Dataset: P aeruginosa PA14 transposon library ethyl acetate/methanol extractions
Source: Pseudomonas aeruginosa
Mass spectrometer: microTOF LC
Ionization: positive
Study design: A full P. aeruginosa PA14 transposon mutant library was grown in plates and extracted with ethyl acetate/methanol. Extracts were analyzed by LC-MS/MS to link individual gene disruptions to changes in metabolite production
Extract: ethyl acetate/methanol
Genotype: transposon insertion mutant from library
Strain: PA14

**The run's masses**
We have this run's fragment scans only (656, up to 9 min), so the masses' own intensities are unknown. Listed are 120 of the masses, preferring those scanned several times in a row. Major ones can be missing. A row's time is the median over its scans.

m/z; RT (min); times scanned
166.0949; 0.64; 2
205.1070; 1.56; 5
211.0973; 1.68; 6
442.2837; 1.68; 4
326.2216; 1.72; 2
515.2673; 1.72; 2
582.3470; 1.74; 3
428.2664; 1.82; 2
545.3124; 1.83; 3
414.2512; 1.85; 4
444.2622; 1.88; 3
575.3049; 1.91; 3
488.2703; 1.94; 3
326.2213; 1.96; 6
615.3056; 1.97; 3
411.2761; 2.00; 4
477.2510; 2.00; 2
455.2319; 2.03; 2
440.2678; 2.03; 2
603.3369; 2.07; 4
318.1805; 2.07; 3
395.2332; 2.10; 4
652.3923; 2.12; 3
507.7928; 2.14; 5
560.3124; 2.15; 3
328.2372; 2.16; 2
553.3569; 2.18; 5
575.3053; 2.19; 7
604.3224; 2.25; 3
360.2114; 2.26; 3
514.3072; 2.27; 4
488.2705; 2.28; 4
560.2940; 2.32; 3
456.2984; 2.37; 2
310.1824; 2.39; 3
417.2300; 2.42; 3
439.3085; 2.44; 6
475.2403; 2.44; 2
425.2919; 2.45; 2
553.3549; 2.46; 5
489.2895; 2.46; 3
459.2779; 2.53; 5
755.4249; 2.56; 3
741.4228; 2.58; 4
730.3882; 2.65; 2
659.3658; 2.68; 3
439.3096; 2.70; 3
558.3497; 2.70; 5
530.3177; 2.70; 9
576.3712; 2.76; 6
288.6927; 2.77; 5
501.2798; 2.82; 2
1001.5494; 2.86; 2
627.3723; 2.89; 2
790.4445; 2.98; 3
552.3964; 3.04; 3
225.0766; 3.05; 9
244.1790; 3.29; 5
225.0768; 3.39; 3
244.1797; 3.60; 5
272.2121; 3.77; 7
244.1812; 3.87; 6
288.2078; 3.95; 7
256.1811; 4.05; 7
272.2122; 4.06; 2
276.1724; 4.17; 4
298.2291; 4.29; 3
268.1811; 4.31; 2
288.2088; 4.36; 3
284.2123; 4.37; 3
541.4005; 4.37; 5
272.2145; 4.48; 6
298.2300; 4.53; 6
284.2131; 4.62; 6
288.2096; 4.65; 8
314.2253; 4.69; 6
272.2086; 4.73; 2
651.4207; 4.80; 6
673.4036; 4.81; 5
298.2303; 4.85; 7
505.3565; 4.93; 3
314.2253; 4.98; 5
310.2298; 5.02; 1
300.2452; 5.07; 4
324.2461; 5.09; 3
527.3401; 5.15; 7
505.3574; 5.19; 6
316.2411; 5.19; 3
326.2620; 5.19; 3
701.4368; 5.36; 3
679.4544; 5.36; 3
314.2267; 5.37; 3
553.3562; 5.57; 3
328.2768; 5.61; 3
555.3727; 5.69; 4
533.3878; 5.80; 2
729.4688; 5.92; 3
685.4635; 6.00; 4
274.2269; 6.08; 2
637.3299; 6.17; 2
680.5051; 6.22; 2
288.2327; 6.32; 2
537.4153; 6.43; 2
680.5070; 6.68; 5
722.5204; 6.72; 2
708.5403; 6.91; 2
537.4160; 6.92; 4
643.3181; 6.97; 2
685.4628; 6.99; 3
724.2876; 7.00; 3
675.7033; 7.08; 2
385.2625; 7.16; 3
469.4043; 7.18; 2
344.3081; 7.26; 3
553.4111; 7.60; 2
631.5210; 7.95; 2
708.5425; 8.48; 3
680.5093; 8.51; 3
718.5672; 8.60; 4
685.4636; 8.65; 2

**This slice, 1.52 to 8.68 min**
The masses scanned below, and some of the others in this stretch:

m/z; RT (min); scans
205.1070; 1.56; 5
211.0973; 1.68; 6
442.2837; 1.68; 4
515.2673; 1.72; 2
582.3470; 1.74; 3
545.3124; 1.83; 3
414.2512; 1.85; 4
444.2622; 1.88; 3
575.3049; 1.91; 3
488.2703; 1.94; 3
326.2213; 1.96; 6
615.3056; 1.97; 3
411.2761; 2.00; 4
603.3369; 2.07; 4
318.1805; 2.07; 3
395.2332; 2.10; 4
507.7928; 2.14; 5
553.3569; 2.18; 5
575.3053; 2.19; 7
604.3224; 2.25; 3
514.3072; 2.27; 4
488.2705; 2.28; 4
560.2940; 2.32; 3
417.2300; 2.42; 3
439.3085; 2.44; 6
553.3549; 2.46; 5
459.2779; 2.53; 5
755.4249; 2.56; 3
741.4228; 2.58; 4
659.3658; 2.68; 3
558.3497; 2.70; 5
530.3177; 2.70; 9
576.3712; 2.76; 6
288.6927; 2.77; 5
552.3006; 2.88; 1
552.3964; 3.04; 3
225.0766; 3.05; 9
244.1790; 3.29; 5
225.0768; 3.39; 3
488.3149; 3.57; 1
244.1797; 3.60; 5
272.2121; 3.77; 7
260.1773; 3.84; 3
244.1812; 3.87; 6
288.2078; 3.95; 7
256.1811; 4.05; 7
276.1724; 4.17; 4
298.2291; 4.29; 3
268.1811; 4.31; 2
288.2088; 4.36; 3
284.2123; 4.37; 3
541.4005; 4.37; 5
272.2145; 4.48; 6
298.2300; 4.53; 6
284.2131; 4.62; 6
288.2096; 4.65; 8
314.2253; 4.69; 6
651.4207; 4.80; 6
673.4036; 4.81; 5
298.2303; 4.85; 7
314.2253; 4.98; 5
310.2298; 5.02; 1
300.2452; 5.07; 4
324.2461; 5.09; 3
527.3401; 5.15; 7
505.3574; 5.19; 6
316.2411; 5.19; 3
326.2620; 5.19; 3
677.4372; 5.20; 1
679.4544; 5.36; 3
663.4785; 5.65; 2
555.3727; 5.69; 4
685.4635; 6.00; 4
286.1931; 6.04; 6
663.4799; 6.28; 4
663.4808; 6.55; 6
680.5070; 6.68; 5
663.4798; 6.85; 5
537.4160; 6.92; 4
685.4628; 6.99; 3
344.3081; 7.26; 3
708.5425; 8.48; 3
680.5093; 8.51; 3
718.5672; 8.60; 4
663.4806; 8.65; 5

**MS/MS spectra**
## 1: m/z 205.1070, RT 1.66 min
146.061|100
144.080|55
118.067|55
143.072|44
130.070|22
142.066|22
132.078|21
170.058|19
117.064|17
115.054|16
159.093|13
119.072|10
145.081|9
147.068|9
Likely calcium adduct ion: CaC6H19N3O2+. (p = 0.71)

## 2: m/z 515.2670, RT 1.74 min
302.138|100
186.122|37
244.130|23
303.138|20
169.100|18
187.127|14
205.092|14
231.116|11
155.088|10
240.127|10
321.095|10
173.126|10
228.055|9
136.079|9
Ion formula probably C27H39N4O4S+. A better scan would help confirm this. (p = 0.70).
Chance of each structure for C27H38N4O4S [M+H]+: Cc1ncsc1-c1ccc(CNC(=O)C2CCCN2C(=O)C(NC(=O)OC(C)(C)C)C(C)(C)C)cc1: 0.24 | none of these: 0.76
Peaks: 302.138: C17H20NO4+ | 244.130: C10H18N3O4+ | 240.127: C9H22NO4S+ | 205.092: C6H13N4O4+ | 186.122: C8H16N3O2+ | 169.100: C13H13+ | 155.088: C9H15S+ | 136.079: C5H14NOS+

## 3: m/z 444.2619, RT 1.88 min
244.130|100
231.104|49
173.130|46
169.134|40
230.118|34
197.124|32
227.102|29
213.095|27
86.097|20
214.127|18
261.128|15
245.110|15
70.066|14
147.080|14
Ion formula probably C22H38NO8+. This spectrum alone may not be enough to confirm it. (p = 0.66).
Peaks: 230.118: C14H16NO2+ | 213.095: C7H17O7+ | 173.130: C13H17+ | 147.080: C10H11O+

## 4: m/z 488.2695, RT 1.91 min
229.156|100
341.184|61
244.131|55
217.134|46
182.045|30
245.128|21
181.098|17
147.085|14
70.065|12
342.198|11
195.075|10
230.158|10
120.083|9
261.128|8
Ion formula probably C21H38N5O8+. This spectrum alone may not be enough to confirm it. (p = 0.68).
Peaks: 342.198: C11H28N5O7+ | 245.128: C14H17N2O2+ | 217.134: C13H17N2O+ | 181.098: C9H13N2O2+ | 70.065: C4H8N+

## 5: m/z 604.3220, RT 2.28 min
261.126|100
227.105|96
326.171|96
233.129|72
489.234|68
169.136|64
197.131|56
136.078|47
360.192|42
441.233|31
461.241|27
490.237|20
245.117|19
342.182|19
Tentatively CC(C)C(N)C(=O)N1CCCC1C(=O)NC(Cc1ccc(O)cc1)C(=O)N1CCCC1C(=O)NC(CCC(N)=O)C(=O)O or a related isomer (C29H42N6O8, [M+H]+). (p = 0.69) Class: Polypeptides. What was isolated is the M+1 isotope of that ion.

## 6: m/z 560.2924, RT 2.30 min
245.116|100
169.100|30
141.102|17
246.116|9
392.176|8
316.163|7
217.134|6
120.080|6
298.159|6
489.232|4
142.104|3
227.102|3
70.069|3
Likely formula C24H41N5O10 ([M+H]+, ion C24H42N5O10+). A better scan would help confirm this. (p = 0.79).
Chance of each structure for C24H41N5O10 [M+H]+: CCC(C)C(NC(=O)C(CCC(=O)O)NC(=O)C(N)C(C)O)C(=O)N1CCCC1C(=O)NC(C(=O)O)C(C)O (in silico): 0.09 | CC(C)CC(NC(=O)C(CCC(=O)O)NC(=O)C(N)C(C)O)C(=O)N1CCCC1C(=O)NC(C(=O)O)C(C)O (in silico): 0.05 | none of these: 0.86
Peaks: 489.232: C24H33N4O7+ | 392.176: C14H26N5O8+ | 245.116: C15H17O3+ | 217.134: C13H17N2O+ | 169.100: C13H13+ | 141.102: C7H13N2O+ | 120.080: C8H10N+

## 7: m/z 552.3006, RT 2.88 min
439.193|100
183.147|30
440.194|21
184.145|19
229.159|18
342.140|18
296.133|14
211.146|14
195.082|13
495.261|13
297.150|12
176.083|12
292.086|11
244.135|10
Ion formula probably C26H42N5O8+. This spectrum alone may not be enough to confirm it. (p = 0.62).
Peaks: 342.140: C13H20N5O6+ | 297.150: C19H21O3+ | 244.135: C15H18NO2+ | 229.159: C16H21O+ | 195.082: C14H11O+ | 184.145: C9H18N3O+ | 176.083: C9H10N3O+

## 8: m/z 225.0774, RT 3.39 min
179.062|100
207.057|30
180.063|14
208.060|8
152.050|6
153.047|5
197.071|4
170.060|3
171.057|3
Ion formula probably C12H9N4O+.

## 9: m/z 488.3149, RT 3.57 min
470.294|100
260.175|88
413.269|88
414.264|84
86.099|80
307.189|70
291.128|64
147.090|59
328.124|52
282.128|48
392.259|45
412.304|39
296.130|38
Ion formula probably C25H47NO6P+. This spectrum alone may not be enough to confirm it.

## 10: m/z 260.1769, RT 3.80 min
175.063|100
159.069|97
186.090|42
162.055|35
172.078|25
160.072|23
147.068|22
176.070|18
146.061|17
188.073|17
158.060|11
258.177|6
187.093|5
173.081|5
Ion formula probably C15H22N3O+. This spectrum alone may not be enough to confirm it.

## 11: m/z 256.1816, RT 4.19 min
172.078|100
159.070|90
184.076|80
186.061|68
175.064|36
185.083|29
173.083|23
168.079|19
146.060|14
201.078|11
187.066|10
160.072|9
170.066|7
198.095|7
Likely calcium adduct ion: CaC12H28N2O+. A better scan would help confirm this. (p = 0.68)

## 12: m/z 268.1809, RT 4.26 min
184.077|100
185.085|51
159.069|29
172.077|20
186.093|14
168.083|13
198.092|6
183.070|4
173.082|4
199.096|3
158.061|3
Likely calcium adduct ion: CaC13H28N2O+. (p = 0.77)

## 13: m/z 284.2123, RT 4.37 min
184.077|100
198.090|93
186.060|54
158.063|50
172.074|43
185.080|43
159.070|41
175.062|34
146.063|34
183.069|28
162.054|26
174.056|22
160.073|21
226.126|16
Likely calcium adduct ion: CaC14H32N2O+. (p = 0.91)

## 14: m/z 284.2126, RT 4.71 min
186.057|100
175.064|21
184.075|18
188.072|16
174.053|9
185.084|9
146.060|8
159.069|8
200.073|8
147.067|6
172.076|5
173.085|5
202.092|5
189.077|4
Likely calcium adduct ion: CaC14H32N2O+. A better scan would help confirm this. (p = 0.79)

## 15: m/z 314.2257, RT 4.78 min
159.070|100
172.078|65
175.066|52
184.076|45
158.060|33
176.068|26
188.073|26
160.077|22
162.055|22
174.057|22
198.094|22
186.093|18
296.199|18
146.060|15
Likely calcium adduct ion: CaC17H33NNa+. (p = 0.66)

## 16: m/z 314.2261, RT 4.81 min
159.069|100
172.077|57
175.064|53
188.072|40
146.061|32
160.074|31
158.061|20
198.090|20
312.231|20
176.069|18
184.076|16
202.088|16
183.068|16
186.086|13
Likely calcium adduct ion: CaC17H33NNa+. (p = 0.66)

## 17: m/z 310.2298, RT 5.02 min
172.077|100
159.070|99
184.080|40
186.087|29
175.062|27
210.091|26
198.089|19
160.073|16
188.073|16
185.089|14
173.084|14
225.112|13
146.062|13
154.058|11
Likely calcium adduct ion: CaC16H34N2O+. (p = 0.59)

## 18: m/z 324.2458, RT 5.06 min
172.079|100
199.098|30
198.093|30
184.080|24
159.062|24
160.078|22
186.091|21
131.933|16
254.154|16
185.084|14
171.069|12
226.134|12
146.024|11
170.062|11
Likely calcium adduct ion: CaC17H36N2O+. A better scan would help confirm this. (p = 0.68)

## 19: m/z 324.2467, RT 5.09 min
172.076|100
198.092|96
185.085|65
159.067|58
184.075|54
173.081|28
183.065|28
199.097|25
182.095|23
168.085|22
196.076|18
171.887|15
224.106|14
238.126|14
Likely calcium adduct ion: CaC17H36N2O+. (p = 0.70)

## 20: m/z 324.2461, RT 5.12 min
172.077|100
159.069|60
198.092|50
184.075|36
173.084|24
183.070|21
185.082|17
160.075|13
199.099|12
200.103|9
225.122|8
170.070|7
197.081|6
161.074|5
Likely calcium adduct ion: CaC17H36N2O+. (p = 0.70)

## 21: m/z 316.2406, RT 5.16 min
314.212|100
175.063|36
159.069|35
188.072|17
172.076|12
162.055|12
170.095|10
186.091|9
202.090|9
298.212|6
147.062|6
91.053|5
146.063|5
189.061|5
Likely calcium adduct ion: CaC15H36N2O2+. (p = 0.79)

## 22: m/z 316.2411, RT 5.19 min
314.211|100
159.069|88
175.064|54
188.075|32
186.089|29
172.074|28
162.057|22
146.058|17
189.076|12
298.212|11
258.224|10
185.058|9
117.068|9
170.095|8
Likely calcium adduct ion: CaC15H36N2O2+. (p = 0.79)

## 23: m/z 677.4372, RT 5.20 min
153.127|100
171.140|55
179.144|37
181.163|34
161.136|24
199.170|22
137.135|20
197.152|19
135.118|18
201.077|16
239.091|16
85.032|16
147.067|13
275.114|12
Ion formula probably C42H58N2NaO4+. Another ion of the same compound would help confirm this. (p = 0.53).
Peaks: 275.114: C16H16N2NaO+ | 199.170: C12H23O2+ | 179.144: C12H19O+ | 135.118: C10H15+

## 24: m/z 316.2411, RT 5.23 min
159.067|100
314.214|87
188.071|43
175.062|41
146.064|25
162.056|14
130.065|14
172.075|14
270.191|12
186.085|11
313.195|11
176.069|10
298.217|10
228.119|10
Likely calcium adduct ion: CaC15H36N2O2+. (p = 0.79)

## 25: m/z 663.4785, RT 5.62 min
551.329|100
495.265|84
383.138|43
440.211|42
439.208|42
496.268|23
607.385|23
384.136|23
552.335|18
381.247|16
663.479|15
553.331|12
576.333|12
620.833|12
Ion formula probably C37H68NaO8+. This spectrum alone may not be enough to confirm it. Some main peaks are unassigned, so the spectrum may be mixed.

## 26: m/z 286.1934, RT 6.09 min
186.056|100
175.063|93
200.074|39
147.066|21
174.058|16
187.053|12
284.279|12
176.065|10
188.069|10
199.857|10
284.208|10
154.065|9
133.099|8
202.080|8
Likely calcium adduct ion: CaC17H28N+. (p = 0.81)

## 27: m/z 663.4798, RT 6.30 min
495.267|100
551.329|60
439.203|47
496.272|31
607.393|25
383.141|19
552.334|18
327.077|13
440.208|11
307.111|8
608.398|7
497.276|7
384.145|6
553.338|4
Ion formula probably C37H68NaO8+. This spectrum alone may not be enough to confirm it. Some main peaks are unassigned, so the spectrum may be mixed.

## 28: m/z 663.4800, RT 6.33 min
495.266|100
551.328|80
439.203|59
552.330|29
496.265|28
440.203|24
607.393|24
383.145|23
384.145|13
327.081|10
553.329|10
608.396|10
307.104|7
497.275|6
Ion formula probably C37H68NaO8+. This spectrum alone may not be enough to confirm it. Some main peaks are unassigned, so the spectrum may be mixed.

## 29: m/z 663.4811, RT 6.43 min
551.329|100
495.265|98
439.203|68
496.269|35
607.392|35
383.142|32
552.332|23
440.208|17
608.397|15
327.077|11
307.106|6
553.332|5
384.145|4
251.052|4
Ion formula probably C37H68NaO8+. This spectrum alone may not be enough to confirm it. Some main peaks are unassigned, so the spectrum may be mixed.

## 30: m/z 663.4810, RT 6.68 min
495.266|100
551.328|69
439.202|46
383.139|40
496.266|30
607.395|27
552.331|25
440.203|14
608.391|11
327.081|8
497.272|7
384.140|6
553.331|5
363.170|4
Ion formula probably C37H68NaO8+. This spectrum alone may not be enough to confirm it. Some main peaks are unassigned, so the spectrum may be mixed.

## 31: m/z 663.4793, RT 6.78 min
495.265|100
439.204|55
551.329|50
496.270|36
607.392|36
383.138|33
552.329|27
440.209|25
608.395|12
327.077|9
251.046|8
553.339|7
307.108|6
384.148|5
Ion formula probably C37H68NaO8+. This spectrum alone may not be enough to confirm it. Some main peaks are unassigned, so the spectrum may be mixed.

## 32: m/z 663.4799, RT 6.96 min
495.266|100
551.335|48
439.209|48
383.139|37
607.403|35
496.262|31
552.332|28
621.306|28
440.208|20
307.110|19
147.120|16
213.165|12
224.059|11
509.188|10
Ion formula probably C37H68NaO8+. This spectrum alone may not be enough to confirm it. Some main peaks are unassigned, so the spectrum may be mixed.

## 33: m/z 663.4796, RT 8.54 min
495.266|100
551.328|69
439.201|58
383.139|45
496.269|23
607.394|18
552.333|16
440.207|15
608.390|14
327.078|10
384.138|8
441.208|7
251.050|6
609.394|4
Ion formula probably C37H68NaO8+. This spectrum alone may not be enough to confirm it. Some main peaks are unassigned, so the spectrum may be mixed.

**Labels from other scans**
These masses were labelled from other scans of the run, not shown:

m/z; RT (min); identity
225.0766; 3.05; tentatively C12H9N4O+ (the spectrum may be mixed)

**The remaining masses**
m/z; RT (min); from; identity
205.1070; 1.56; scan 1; probably a calcium adduct ion
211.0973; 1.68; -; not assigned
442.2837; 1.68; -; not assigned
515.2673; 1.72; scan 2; tentatively C27H39N4O4S+
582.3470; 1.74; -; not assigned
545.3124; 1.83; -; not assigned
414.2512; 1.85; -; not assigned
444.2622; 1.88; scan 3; tentatively C22H38NO8+
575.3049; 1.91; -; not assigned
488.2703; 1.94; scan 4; tentatively C21H38N5O8+
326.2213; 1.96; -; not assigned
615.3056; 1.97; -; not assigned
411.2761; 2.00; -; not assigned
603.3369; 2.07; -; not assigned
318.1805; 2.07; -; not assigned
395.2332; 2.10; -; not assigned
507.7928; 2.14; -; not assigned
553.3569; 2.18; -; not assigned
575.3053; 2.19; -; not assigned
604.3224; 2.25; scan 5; perhaps an isotope peak of C29H43N6O8+
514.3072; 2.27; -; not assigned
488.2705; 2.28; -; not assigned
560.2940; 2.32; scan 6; probably C24H41N5O10 [M+H]+
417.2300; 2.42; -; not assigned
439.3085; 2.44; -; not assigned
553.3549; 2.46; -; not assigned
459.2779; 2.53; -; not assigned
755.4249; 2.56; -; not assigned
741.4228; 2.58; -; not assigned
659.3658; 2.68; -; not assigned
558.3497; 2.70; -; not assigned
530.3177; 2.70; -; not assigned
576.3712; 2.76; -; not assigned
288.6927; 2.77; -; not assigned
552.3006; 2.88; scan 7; tentatively C26H42N5O8+
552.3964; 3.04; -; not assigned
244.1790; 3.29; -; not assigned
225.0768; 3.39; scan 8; tentatively C12H9N4O+
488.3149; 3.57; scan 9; tentatively C25H47NO6P+
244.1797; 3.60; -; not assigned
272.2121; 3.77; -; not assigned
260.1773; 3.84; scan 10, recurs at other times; tentatively C15H22N3O+ (perhaps background, or a peak's tail)
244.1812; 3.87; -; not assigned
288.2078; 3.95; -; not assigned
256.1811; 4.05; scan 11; probably a calcium adduct ion
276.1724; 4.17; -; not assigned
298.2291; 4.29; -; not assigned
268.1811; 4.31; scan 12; probably a calcium adduct ion
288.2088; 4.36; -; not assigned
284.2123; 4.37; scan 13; probably a calcium adduct ion
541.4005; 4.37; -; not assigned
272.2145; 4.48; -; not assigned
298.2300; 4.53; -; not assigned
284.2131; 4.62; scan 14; probably a calcium adduct ion
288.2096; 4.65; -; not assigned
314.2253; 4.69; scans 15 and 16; probably a calcium adduct ion
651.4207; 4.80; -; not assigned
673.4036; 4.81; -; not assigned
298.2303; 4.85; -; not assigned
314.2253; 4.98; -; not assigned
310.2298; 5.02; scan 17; probably a calcium adduct ion
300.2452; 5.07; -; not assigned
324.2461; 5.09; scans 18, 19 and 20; probably a calcium adduct ion
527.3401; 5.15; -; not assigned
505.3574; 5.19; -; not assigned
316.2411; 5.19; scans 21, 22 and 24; probably a calcium adduct ion
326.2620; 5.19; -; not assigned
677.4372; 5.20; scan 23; tentatively C42H58N2NaO4+
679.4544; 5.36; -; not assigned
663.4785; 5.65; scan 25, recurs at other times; tentatively C37H68NaO8+ (the spectrum may be mixed) (perhaps background, or a peak's tail)
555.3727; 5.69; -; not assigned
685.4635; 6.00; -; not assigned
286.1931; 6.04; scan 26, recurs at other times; probably a calcium adduct ion (perhaps background, or a peak's tail)
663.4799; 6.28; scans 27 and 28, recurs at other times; tentatively C37H68NaO8+ (the spectrum may be mixed) (perhaps background, or a peak's tail)
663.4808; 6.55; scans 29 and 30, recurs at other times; tentatively C37H68NaO8+ (the spectrum may be mixed) (perhaps background, or a peak's tail)
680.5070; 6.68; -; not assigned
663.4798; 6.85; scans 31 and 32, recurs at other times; tentatively C37H68NaO8+ (the spectrum may be mixed) (perhaps background, or a peak's tail)
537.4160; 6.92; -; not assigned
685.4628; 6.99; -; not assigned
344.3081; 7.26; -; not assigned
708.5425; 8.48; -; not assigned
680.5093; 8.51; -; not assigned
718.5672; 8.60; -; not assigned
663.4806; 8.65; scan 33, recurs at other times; tentatively C37H68NaO8+ (the spectrum may be mixed) (perhaps background, or a peak's tail)